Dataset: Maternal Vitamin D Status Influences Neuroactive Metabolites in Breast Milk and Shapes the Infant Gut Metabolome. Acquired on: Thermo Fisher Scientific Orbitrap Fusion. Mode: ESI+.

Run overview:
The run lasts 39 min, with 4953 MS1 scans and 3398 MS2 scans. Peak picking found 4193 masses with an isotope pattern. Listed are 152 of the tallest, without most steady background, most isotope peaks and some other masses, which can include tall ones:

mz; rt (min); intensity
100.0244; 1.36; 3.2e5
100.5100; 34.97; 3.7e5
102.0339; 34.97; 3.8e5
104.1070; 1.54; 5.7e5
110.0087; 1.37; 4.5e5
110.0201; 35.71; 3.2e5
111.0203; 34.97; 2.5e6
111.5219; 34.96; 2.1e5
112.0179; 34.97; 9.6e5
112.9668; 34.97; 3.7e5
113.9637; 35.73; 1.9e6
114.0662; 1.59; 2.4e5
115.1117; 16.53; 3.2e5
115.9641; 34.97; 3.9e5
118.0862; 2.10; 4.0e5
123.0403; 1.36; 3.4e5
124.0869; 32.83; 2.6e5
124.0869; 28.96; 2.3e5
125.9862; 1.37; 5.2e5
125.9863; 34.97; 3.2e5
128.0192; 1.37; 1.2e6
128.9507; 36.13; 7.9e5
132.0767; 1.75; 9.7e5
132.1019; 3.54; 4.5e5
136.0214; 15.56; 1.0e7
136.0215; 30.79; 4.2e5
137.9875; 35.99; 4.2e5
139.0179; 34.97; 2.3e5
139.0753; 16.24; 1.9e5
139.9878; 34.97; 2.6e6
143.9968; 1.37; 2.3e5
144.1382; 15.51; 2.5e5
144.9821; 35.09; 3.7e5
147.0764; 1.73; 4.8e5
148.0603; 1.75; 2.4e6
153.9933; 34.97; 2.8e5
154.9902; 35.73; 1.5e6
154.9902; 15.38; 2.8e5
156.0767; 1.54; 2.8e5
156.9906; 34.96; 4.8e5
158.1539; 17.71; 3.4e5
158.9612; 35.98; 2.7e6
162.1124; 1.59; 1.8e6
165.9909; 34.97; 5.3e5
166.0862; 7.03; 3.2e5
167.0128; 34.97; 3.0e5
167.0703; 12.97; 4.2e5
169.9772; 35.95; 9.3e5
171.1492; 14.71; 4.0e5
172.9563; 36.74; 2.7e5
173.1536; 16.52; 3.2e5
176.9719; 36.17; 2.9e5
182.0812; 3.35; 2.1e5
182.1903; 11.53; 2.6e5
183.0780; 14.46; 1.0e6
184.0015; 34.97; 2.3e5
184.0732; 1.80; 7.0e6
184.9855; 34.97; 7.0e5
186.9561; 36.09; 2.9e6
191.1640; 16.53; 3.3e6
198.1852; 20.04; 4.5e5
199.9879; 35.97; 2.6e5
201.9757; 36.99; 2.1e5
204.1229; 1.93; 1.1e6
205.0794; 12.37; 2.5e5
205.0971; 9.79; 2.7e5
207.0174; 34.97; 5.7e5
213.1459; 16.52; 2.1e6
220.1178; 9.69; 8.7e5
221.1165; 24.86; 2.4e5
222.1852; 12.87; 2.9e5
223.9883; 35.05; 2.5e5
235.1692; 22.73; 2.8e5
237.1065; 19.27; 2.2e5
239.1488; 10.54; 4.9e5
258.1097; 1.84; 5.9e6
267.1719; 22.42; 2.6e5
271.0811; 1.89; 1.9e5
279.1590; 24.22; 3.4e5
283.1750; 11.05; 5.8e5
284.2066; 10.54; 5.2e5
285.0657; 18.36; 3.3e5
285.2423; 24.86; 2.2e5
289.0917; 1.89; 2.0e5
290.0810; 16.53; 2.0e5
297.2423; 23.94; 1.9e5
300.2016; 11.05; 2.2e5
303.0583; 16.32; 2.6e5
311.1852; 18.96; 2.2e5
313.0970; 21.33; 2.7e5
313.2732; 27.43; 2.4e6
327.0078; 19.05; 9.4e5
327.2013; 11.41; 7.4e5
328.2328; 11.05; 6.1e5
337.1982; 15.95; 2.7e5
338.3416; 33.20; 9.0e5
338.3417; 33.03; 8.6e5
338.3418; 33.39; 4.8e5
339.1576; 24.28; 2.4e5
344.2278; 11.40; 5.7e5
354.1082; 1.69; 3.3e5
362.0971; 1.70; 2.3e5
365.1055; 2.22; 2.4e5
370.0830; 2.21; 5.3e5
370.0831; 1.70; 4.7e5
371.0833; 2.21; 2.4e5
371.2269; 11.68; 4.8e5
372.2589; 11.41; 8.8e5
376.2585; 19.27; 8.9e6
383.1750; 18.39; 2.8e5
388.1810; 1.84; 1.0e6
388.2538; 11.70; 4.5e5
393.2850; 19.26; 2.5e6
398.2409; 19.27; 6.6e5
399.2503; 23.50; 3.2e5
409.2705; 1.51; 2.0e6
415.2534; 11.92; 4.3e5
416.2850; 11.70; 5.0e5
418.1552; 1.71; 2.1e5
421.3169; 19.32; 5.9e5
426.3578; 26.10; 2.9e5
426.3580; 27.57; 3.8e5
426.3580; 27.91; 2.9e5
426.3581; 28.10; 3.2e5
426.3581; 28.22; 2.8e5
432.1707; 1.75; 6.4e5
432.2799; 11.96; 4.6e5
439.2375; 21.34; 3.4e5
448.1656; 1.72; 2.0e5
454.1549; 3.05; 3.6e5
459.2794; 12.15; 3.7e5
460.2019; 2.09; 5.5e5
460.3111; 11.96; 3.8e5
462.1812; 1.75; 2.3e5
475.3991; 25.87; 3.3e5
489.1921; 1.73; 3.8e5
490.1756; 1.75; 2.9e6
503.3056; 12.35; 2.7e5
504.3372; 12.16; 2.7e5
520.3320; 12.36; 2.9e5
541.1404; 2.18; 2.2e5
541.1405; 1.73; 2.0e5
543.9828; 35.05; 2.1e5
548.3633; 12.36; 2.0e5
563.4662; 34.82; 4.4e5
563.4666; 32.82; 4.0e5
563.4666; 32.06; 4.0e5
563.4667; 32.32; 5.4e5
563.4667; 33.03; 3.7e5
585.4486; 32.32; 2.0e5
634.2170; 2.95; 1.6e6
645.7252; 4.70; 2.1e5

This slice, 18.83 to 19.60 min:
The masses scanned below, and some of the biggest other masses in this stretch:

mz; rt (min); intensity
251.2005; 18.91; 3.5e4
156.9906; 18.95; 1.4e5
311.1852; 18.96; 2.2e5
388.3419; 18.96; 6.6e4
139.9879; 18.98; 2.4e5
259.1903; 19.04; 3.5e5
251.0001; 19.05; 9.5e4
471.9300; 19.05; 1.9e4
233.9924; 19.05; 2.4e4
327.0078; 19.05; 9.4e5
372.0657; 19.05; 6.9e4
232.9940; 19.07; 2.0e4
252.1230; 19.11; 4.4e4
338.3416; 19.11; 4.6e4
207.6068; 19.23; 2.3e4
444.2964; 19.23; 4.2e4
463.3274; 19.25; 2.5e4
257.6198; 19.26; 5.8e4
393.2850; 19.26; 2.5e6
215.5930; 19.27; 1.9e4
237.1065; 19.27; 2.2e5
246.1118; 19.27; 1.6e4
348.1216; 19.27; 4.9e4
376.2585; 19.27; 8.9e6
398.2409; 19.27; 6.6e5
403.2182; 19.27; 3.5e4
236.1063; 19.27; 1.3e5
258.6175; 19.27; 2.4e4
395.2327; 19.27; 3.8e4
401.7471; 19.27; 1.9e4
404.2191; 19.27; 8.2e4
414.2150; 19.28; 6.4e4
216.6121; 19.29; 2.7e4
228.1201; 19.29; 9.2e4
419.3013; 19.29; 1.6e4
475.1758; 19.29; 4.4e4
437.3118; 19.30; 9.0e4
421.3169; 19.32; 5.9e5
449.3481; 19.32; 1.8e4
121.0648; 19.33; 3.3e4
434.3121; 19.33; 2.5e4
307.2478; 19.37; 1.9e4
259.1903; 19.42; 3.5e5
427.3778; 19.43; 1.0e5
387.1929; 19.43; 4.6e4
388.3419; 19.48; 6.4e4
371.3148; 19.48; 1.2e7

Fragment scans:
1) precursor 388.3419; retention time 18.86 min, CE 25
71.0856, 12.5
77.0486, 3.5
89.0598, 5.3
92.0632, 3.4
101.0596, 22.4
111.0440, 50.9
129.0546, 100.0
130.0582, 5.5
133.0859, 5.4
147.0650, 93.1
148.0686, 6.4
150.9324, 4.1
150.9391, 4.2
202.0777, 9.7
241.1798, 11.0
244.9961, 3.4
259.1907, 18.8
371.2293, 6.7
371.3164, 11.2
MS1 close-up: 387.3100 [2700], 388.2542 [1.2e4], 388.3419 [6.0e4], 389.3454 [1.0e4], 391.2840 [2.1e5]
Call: Di(2-ethylhexyl) adipate, CCCCC(CC)COC(=O)CCCCC(=O)OCC(CC)CCCC or a close isomer (C22H42O4, [M+NH4]+). Confidence 0.92. Likely class: Fatty Acyls.
Peak formulas, by exact mass:
  371.3164 = C22H43O4+
  259.1907 = C14H27O4+
  147.0650 = C6H11O4+
  129.0546 = C6H9O3+
  111.0440 = C6H7O2+
  101.0596 = C5H9O2+
  71.0856 = C5H11+
Possible structures for C22H42O4 [M+NH4]+ (probability):
  Di(2-ethylhexyl) adipate, CCCCC(CC)COC(=O)CCCCC(=O)OCC(CC)CCCC, p=0.45
  not listed, p=0.55

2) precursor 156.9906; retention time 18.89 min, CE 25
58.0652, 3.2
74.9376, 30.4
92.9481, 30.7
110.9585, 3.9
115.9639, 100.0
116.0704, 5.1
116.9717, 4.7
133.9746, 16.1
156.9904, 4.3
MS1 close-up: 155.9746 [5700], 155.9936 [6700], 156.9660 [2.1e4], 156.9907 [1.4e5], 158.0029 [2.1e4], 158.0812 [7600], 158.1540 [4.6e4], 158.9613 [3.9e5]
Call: Likely inorganic or metal-containing ion. Confidence 0.80.

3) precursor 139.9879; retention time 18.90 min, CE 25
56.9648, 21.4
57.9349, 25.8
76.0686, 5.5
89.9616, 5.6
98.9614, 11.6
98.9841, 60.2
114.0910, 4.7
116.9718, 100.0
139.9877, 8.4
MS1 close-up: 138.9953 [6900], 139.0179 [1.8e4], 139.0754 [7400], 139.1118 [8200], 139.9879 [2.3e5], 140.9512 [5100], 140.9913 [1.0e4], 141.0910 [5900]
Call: Likely inorganic or metal-containing ion. Confidence 0.80.

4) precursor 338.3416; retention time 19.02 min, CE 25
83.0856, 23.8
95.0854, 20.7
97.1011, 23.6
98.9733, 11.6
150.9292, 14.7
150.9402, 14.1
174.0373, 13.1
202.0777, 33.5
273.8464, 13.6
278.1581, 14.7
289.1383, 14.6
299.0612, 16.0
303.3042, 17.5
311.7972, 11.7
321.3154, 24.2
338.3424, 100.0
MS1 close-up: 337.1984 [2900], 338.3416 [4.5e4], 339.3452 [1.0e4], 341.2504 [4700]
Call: Tentative composition C22H44NO+.

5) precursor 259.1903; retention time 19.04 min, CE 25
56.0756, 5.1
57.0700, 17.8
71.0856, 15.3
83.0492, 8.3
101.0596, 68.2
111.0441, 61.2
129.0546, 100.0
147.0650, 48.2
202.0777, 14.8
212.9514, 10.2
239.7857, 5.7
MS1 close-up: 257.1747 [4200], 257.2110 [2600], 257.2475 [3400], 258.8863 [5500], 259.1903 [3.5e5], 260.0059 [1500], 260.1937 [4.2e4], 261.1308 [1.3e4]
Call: Ion formula C14H27O4+; adduct and structure open. Confidence 1.00. Likely class: Fatty Acyls.
Peak formulas, by exact mass:
  147.0650 = C6H11O4+
  129.0546 = C6H9O3+
  111.0441 = C6H7O2+
  101.0596 = C5H9O2+
  83.0492 = C5H7O+
  71.0856 = C5H11+
  57.0700 = C4H9+

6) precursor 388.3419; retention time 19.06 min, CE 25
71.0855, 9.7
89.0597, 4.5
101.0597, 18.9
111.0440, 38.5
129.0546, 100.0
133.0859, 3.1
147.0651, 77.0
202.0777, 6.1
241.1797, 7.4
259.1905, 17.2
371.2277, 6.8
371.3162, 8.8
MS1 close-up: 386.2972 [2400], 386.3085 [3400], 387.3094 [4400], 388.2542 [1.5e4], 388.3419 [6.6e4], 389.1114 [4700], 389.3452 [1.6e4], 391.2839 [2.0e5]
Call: Di(2-ethylhexyl) adipate, CCCCC(CC)COC(=O)CCCCC(=O)OCC(CC)CCCC or a close isomer (C22H42O4, [M+NH4]+). Confidence 0.93. Likely class: Fatty Acyls.
Peak formulas, by exact mass:
  371.3162 = C22H43O4+
  259.1905 = C14H27O4+
  147.0651 = C6H11O4+
  129.0546 = C6H9O3+
  111.0440 = C6H7O2+
  101.0597 = C5H9O2+
  71.0855 = C5H11+
Possible structures for C22H42O4 [M+NH4]+ (probability):
  Di(2-ethylhexyl) adipate, CCCCC(CC)COC(=O)CCCCC(=O)OCC(CC)CCCC, p=0.45
  not listed, p=0.55

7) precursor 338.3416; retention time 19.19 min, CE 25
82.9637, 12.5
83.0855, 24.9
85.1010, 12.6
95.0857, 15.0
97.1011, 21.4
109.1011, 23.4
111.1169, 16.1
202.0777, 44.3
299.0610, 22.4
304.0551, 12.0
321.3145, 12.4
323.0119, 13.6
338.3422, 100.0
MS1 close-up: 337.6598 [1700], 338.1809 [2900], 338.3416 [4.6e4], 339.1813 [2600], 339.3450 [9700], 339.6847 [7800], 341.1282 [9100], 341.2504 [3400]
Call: Tentative composition C22H44NO+. Confidence 0.89.
Peak formulas, by exact mass:
  338.3422 = C22H44NO+ (precursor)
  321.3145 = C22H41O+
  111.1169 = C8H15+
  109.1011 = C8H13+
  97.1011 = C7H13+
  95.0857 = C7H11+
  85.1010 = C6H13+
  83.0855 = C6H11+

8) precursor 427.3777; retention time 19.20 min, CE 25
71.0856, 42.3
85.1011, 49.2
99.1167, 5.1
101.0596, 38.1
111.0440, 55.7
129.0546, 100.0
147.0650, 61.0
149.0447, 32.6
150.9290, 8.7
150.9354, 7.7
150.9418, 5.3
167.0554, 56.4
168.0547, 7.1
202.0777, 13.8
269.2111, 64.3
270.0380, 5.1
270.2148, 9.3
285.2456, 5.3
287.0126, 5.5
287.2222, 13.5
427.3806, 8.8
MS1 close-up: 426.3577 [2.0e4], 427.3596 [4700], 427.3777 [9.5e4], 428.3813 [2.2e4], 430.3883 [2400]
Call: C26H51O4+; most likely C26H50O4 as [M+H]+. No structure assigned. Confidence 0.99. Likely class: Fatty Acyls.
Peak formulas, by exact mass:
  427.3806 = C26H51O4+ (precursor)
  287.2222 = C16H31O4+
  269.2111 = C16H29O3+
  147.0650 = C6H11O4+
  129.0546 = C6H9O3+
  111.0440 = C6H7O2+
  101.0596 = C5H9O2+
  99.1167 = C7H15+
  85.1011 = C6H13+
  71.0856 = C5H11+
Possible structures for C26H50O4 [M+H]+ (probability):
  bis(8-methylnonyl) hexanedioate, CC(C)CCCCCCCOC(=O)CCCCC(=O)OCCCCCCCC(C)C, p=0.21
  didecyl hexanedioate, CCCCCCCCCCOC(=O)CCCCC(=O)OCCCCCCCCCC, p=0.05
  CC(C)CCCC(C)CCOC(=O)CCCCC(=O)OCCC(C)CCCC(C)C (in silico), p=0.04
  bis(5-methyl-2-propan-2-ylhexyl) hexanedioate, CC(C)CCC(COC(=O)CCCCC(=O)OCC(CCC(C)C)C(C)C)C(C)C, p=0.04
  bis(2-ethyloctyl) hexanedioate, CCCCCCC(CC)COC(=O)CCCCC(=O)OCC(CC)CCCCCC, p=0.04
  not listed, p=0.62

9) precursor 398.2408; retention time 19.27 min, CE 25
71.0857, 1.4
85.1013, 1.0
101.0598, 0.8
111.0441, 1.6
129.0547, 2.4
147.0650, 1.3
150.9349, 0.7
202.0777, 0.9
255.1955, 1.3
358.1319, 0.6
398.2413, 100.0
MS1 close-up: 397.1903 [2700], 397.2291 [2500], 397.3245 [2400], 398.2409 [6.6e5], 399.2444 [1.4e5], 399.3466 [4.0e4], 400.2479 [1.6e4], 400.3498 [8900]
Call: [M+Na]+ of C21H33N3O3, probably CC(C)(C)C(=O)Nc1cc(NC(=O)C(C)(C)C)cc(NC(=O)C(C)(C)C)c1. This ion alone may not settle the call. Confidence 0.72.
Peak formulas, by exact mass:
  398.2413 = C21H33N3NaO3+ (precursor)
  255.1955 = C15H27O3+
  129.0547 = C6H9O3+
  111.0441 = C6H7O2+
  101.0598 = C5H9O2+
  85.1013 = C6H13+
  71.0857 = C5H11+

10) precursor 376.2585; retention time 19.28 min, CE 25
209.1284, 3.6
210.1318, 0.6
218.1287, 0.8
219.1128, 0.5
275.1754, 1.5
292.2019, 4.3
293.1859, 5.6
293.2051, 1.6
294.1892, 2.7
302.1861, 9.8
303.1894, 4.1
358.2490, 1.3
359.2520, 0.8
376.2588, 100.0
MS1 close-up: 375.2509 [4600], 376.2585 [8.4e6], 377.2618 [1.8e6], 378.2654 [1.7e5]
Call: Comes out with scan 9, and together they fit one molecule, C21H33N3O3, as [M+Na]+ there and [M+H]+ here. That would make the ion C21H34N3O3+.
Peak formulas, by exact mass:
  376.2588 = C21H34N3O3+ (precursor)
  358.2490 = C21H32N3O2+
  302.1861 = C17H24N3O2+
  293.1859 = C16H25N2O3+
  292.2019 = C16H26N3O2+
  275.1754 = C16H23N2O2+
  219.1128 = C12H15N2O2+
  218.1287 = C12H16N3O+
  209.1284 = C11H17N2O2+
Possible structures for C21H33N3O3 [M+H]+ (probability):
  CC(C)(C)C(=O)Nc1cc(NC(=O)C(C)(C)C)cc(NC(=O)C(C)(C)C)c1, p=0.58
  not listed, p=0.42

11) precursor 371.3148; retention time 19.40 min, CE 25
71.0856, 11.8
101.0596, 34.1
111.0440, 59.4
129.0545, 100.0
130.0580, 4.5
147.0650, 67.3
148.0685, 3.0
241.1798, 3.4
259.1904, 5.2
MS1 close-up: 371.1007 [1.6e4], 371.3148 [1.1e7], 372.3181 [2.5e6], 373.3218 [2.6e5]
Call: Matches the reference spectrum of Di(2-ethylhexyl) adipate. Formula C22H42O4, ion [M+H]+, structure CCCCC(CC)COC(=O)CCCCC(=O)OCC(CC)CCCC. (Fatty Acyls).
Peak formulas, by exact mass:
  259.1904 = C14H27O4+
  241.1798 = C14H25O3+
  147.0650 = C6H11O4+
  129.0545 = C6H9O3+
  111.0440 = C6H7O2+
  101.0596 = C5H9O2+
  71.0856 = C5H11+

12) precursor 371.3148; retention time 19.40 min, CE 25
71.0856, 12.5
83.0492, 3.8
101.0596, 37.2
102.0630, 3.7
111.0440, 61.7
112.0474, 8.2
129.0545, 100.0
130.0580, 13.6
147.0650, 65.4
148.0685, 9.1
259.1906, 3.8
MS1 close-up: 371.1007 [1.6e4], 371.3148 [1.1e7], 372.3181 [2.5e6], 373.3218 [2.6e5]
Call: [M+H]+, C22H42O4, C(CC)CC(CC)COC(=O)CCCCC(=O)OCC(CC)CCCC, Di(2-ethylhexyl) adipate [level 2]. Belongs to Fatty Acyls.
Peak formulas, by exact mass:
  259.1906 = C14H27O4+
  147.0650 = C6H11O4+
  129.0545 = C6H9O3+
  111.0440 = C6H7O2+
  101.0596 = C5H9O2+
  83.0492 = C5H7O+
  71.0856 = C5H11+

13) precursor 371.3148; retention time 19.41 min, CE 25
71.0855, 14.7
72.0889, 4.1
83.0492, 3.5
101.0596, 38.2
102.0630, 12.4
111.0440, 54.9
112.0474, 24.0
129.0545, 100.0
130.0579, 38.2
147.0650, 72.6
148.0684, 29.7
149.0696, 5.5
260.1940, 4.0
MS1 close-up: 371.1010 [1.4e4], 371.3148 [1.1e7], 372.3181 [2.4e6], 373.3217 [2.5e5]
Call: Formula C22H42O4, ion [M+H]+. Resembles Di(2-ethylhexyl) adipate (CCCCC(CC)COC(=O)CCCCC(=O)OCC(CC)CCCC) but not peak for peak; possibly an isomer. Class: Fatty Acyls.
Peak formulas, by exact mass:
  147.0650 = C6H11O4+
  129.0545 = C6H9O3+
  111.0440 = C6H7O2+
  101.0596 = C5H9O2+
  83.0492 = C5H7O+
  71.0855 = C5H11+

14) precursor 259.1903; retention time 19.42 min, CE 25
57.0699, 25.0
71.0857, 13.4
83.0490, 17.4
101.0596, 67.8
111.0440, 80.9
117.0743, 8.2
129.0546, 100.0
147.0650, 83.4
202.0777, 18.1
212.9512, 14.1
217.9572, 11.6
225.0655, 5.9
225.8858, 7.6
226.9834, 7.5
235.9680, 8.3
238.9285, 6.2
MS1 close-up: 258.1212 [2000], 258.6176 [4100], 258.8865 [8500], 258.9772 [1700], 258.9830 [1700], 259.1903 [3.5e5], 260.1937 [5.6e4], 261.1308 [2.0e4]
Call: Ion formula C14H27O4+; adduct and structure open. Confidence 1.00. Likely class: Fatty Acyls.
Peak formulas, by exact mass:
  147.0650 = C6H11O4+
  129.0546 = C6H9O3+
  111.0440 = C6H7O2+
  101.0596 = C5H9O2+
  83.0490 = C5H7O+
  71.0857 = C5H11+
  57.0699 = C4H9+

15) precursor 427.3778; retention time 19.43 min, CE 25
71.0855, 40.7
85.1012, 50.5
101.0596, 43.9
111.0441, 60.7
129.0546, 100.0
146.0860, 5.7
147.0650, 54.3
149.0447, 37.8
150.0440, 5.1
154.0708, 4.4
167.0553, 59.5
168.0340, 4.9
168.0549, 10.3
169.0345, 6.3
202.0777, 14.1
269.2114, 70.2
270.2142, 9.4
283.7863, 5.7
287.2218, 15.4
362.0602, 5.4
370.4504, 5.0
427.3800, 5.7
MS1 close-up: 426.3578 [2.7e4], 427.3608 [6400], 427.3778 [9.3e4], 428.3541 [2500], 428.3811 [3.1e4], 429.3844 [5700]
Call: C26H51O4+; most likely C26H50O4 as [M+H]+. No structure assigned. Confidence 0.99. Likely class: Fatty Acyls.
Peak formulas, by exact mass:
  427.3800 = C26H51O4+ (precursor)
  287.2218 = C16H31O4+
  269.2114 = C16H29O3+
  147.0650 = C6H11O4+
  129.0546 = C6H9O3+
  111.0441 = C6H7O2+
  101.0596 = C5H9O2+
  85.1012 = C6H13+
  71.0855 = C5H11+
Possible structures for C26H50O4 [M+H]+ (probability):
  bis(8-methylnonyl) hexanedioate, CC(C)CCCCCCCOC(=O)CCCCC(=O)OCCCCCCCC(C)C, p=0.21
  didecyl hexanedioate, CCCCCCCCCCOC(=O)CCCCC(=O)OCCCCCCCCCC, p=0.05
  CC(C)CCCC(C)CCOC(=O)CCCCC(=O)OCCC(C)CCCC(C)C (in silico), p=0.04
  bis(5-methyl-2-propan-2-ylhexyl) hexanedioate, CC(C)CCC(COC(=O)CCCCC(=O)OCC(CCC(C)C)C(C)C)C(C)C, p=0.04
  bis(2-ethyloctyl) hexanedioate, CCCCCCC(CC)COC(=O)CCCCC(=O)OCC(CC)CCCCCC, p=0.04
  not listed, p=0.62

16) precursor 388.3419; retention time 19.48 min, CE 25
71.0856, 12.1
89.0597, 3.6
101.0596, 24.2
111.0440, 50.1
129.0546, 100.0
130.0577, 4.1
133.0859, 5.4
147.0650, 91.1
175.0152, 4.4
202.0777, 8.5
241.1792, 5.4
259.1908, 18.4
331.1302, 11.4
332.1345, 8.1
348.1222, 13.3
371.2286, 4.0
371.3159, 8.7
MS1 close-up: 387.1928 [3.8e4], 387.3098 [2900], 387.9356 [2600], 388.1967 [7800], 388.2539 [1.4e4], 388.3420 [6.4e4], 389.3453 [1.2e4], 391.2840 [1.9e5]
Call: Di(2-ethylhexyl) adipate, CCCCC(CC)COC(=O)CCCCC(=O)OCC(CC)CCCC or a close isomer (C22H42O4, [M+NH4]+). Confidence 0.92. Likely class: Fatty Acyls.
Peak formulas, by exact mass:
  371.3159 = C22H43O4+
  259.1908 = C14H27O4+
  147.0650 = C6H11O4+
  129.0546 = C6H9O3+
  111.0440 = C6H7O2+
  101.0596 = C5H9O2+
  71.0856 = C5H11+
Possible structures for C22H42O4 [M+NH4]+ (probability):
  Di(2-ethylhexyl) adipate, CCCCC(CC)COC(=O)CCCCC(=O)OCC(CC)CCCC, p=0.45
  not listed, p=0.55

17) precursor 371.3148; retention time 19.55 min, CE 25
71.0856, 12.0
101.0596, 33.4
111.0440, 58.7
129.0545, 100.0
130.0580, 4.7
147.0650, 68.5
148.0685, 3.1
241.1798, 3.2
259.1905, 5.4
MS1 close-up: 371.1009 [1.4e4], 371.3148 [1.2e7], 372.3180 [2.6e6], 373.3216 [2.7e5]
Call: C22H42O4, seen as [M+H]+. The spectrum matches Di(2-ethylhexyl) adipate, C(=O)(CCCCC(=O)OCC(CC)CCCC)OCC(CC)CCCC (MSI level 2). Class: Lipids and lipid-like molecules / Fatty Acyls.
Peak formulas, by exact mass:
  259.1905 = C14H27O4+
  241.1798 = C14H25O3+
  147.0650 = C6H11O4+
  129.0545 = C6H9O3+
  111.0440 = C6H7O2+
  101.0596 = C5H9O2+
  71.0856 = C5H11+

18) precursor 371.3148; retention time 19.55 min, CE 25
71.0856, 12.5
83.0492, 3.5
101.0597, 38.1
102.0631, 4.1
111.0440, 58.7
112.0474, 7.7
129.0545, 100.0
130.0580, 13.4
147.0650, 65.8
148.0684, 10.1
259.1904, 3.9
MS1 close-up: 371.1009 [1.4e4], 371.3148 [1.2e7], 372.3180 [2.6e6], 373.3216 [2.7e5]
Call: Neutral formula C22H42O4 ([M+H]+); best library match Di(2-ethylhexyl) adipate, SMILES CCCCC(CC)COC(=O)CCCCC(=O)OCC(CC)CCCC. Compound class: Fatty Acyls.
Peak formulas, by exact mass:
  259.1904 = C14H27O4+
  147.0650 = C6H11O4+
  129.0545 = C6H9O3+
  111.0440 = C6H7O2+
  101.0597 = C5H9O2+
  83.0492 = C5H7O+
  71.0856 = C5H11+

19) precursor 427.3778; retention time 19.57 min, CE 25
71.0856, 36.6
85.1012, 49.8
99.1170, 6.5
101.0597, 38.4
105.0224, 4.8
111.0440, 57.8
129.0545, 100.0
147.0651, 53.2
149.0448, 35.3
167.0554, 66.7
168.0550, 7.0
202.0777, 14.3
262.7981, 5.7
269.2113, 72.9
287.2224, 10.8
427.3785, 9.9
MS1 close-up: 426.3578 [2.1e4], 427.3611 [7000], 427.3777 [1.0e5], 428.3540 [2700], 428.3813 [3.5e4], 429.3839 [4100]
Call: C26H51O4+; most likely C26H50O4 as [M+H]+. No structure assigned. Confidence 0.99. Likely class: Fatty Acyls.
Peak formulas, by exact mass:
  427.3785 = C26H51O4+ (precursor)
  287.2224 = C16H31O4+
  269.2113 = C16H29O3+
  147.0651 = C6H11O4+
  129.0545 = C6H9O3+
  111.0440 = C6H7O2+
  101.0597 = C5H9O2+
  99.1170 = C7H15+
  85.1012 = C6H13+
  71.0856 = C5H11+
Possible structures for C26H50O4 [M+H]+ (probability):
  bis(8-methylnonyl) hexanedioate, CC(C)CCCCCCCOC(=O)CCCCC(=O)OCCCCCCCC(C)C, p=0.21
  didecyl hexanedioate, CCCCCCCCCCOC(=O)CCCCC(=O)OCCCCCCCCCC, p=0.05
  CC(C)CCCC(C)CCOC(=O)CCCCC(=O)OCCC(C)CCCC(C)C (in silico), p=0.04
  bis(5-methyl-2-propan-2-ylhexyl) hexanedioate, CC(C)CCC(COC(=O)CCCCC(=O)OCC(CCC(C)C)C(C)C)C(C)C, p=0.04
  bis(2-ethyloctyl) hexanedioate, CCCCCCC(CC)COC(=O)CCCCC(=O)OCC(CC)CCCCCC, p=0.04
  not listed, p=0.62

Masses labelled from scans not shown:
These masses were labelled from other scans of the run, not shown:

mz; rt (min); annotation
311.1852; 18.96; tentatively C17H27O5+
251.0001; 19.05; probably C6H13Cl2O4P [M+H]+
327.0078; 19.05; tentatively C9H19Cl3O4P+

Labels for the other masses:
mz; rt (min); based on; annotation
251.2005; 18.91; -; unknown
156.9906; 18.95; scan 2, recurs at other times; probably an inorganic or metal-containing ion (perhaps background, or a peak's tail)
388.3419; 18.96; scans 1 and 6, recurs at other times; Di(2-ethylhexyl) adipate or an isomer, C22H42O4 [M+NH4]+, usually a lab contaminant (perhaps background, or a peak's tail)
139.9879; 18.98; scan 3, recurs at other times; probably an inorganic or metal-containing ion (perhaps background, or a peak's tail)
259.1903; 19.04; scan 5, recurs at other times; C14H27O4+ (perhaps background, or a peak's tail)
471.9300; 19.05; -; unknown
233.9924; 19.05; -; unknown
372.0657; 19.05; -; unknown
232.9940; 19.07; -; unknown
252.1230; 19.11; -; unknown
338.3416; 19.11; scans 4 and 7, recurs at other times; tentatively C22H44NO+ (perhaps background, or a peak's tail)
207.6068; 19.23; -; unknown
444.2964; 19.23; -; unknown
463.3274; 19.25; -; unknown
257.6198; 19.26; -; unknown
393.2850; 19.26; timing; probably [M+NH4]+ of the molecule that gives 398.2409 (C21H33N3O3), usually a lab contaminant
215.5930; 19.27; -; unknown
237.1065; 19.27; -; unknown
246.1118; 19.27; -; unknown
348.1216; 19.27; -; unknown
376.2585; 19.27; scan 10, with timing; probably [M+H]+ of the molecule that gives 398.2409 (C21H33N3O3), usually a lab contaminant
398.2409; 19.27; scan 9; likely CC(C)(C)C(=O)Nc1cc(NC(=O)C(C)(C)C)cc(NC(=O)C(C)(C)C)c1, C21H33N3O3 [M+Na]+, usually a lab contaminant
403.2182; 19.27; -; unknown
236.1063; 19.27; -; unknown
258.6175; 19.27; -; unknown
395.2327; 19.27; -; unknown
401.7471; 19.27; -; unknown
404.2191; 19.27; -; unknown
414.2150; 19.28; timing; probably [M+K]+ of the molecule that gives 398.2409 (C21H33N3O3), usually a lab contaminant
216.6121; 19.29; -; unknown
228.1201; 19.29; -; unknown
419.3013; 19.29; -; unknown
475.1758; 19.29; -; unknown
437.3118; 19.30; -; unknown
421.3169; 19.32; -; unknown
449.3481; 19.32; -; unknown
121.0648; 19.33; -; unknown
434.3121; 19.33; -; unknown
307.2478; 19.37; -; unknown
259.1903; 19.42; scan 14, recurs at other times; C14H27O4+ (perhaps background, or a peak's tail)
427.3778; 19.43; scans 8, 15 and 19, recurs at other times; probably C26H50O4 [M+H]+ (perhaps background, or a peak's tail)
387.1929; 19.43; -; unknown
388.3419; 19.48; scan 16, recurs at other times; Di(2-ethylhexyl) adipate or an isomer, C22H42O4 [M+NH4]+, usually a lab contaminant (perhaps background, or a peak's tail)
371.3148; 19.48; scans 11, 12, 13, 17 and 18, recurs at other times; putatively Di(2-ethylhexyl) adipate, C22H42O4 [M+H]+, usually a lab contaminant (perhaps background, or a peak's tail)

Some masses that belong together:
- At 19.27 min, 4 masses probably come from one molecule, likely CC(C)(C)C(=O)Nc1cc(NC(=O)C(C)(C)C)cc(NC(=O)C(C)(C)C)c1 (C21H33N3O3), usually a lab contaminant: 398.2409 [M+Na]+, 376.2585 [M+H]+, 393.2850 [M+NH4]+ and 414.2150 [M+K]+.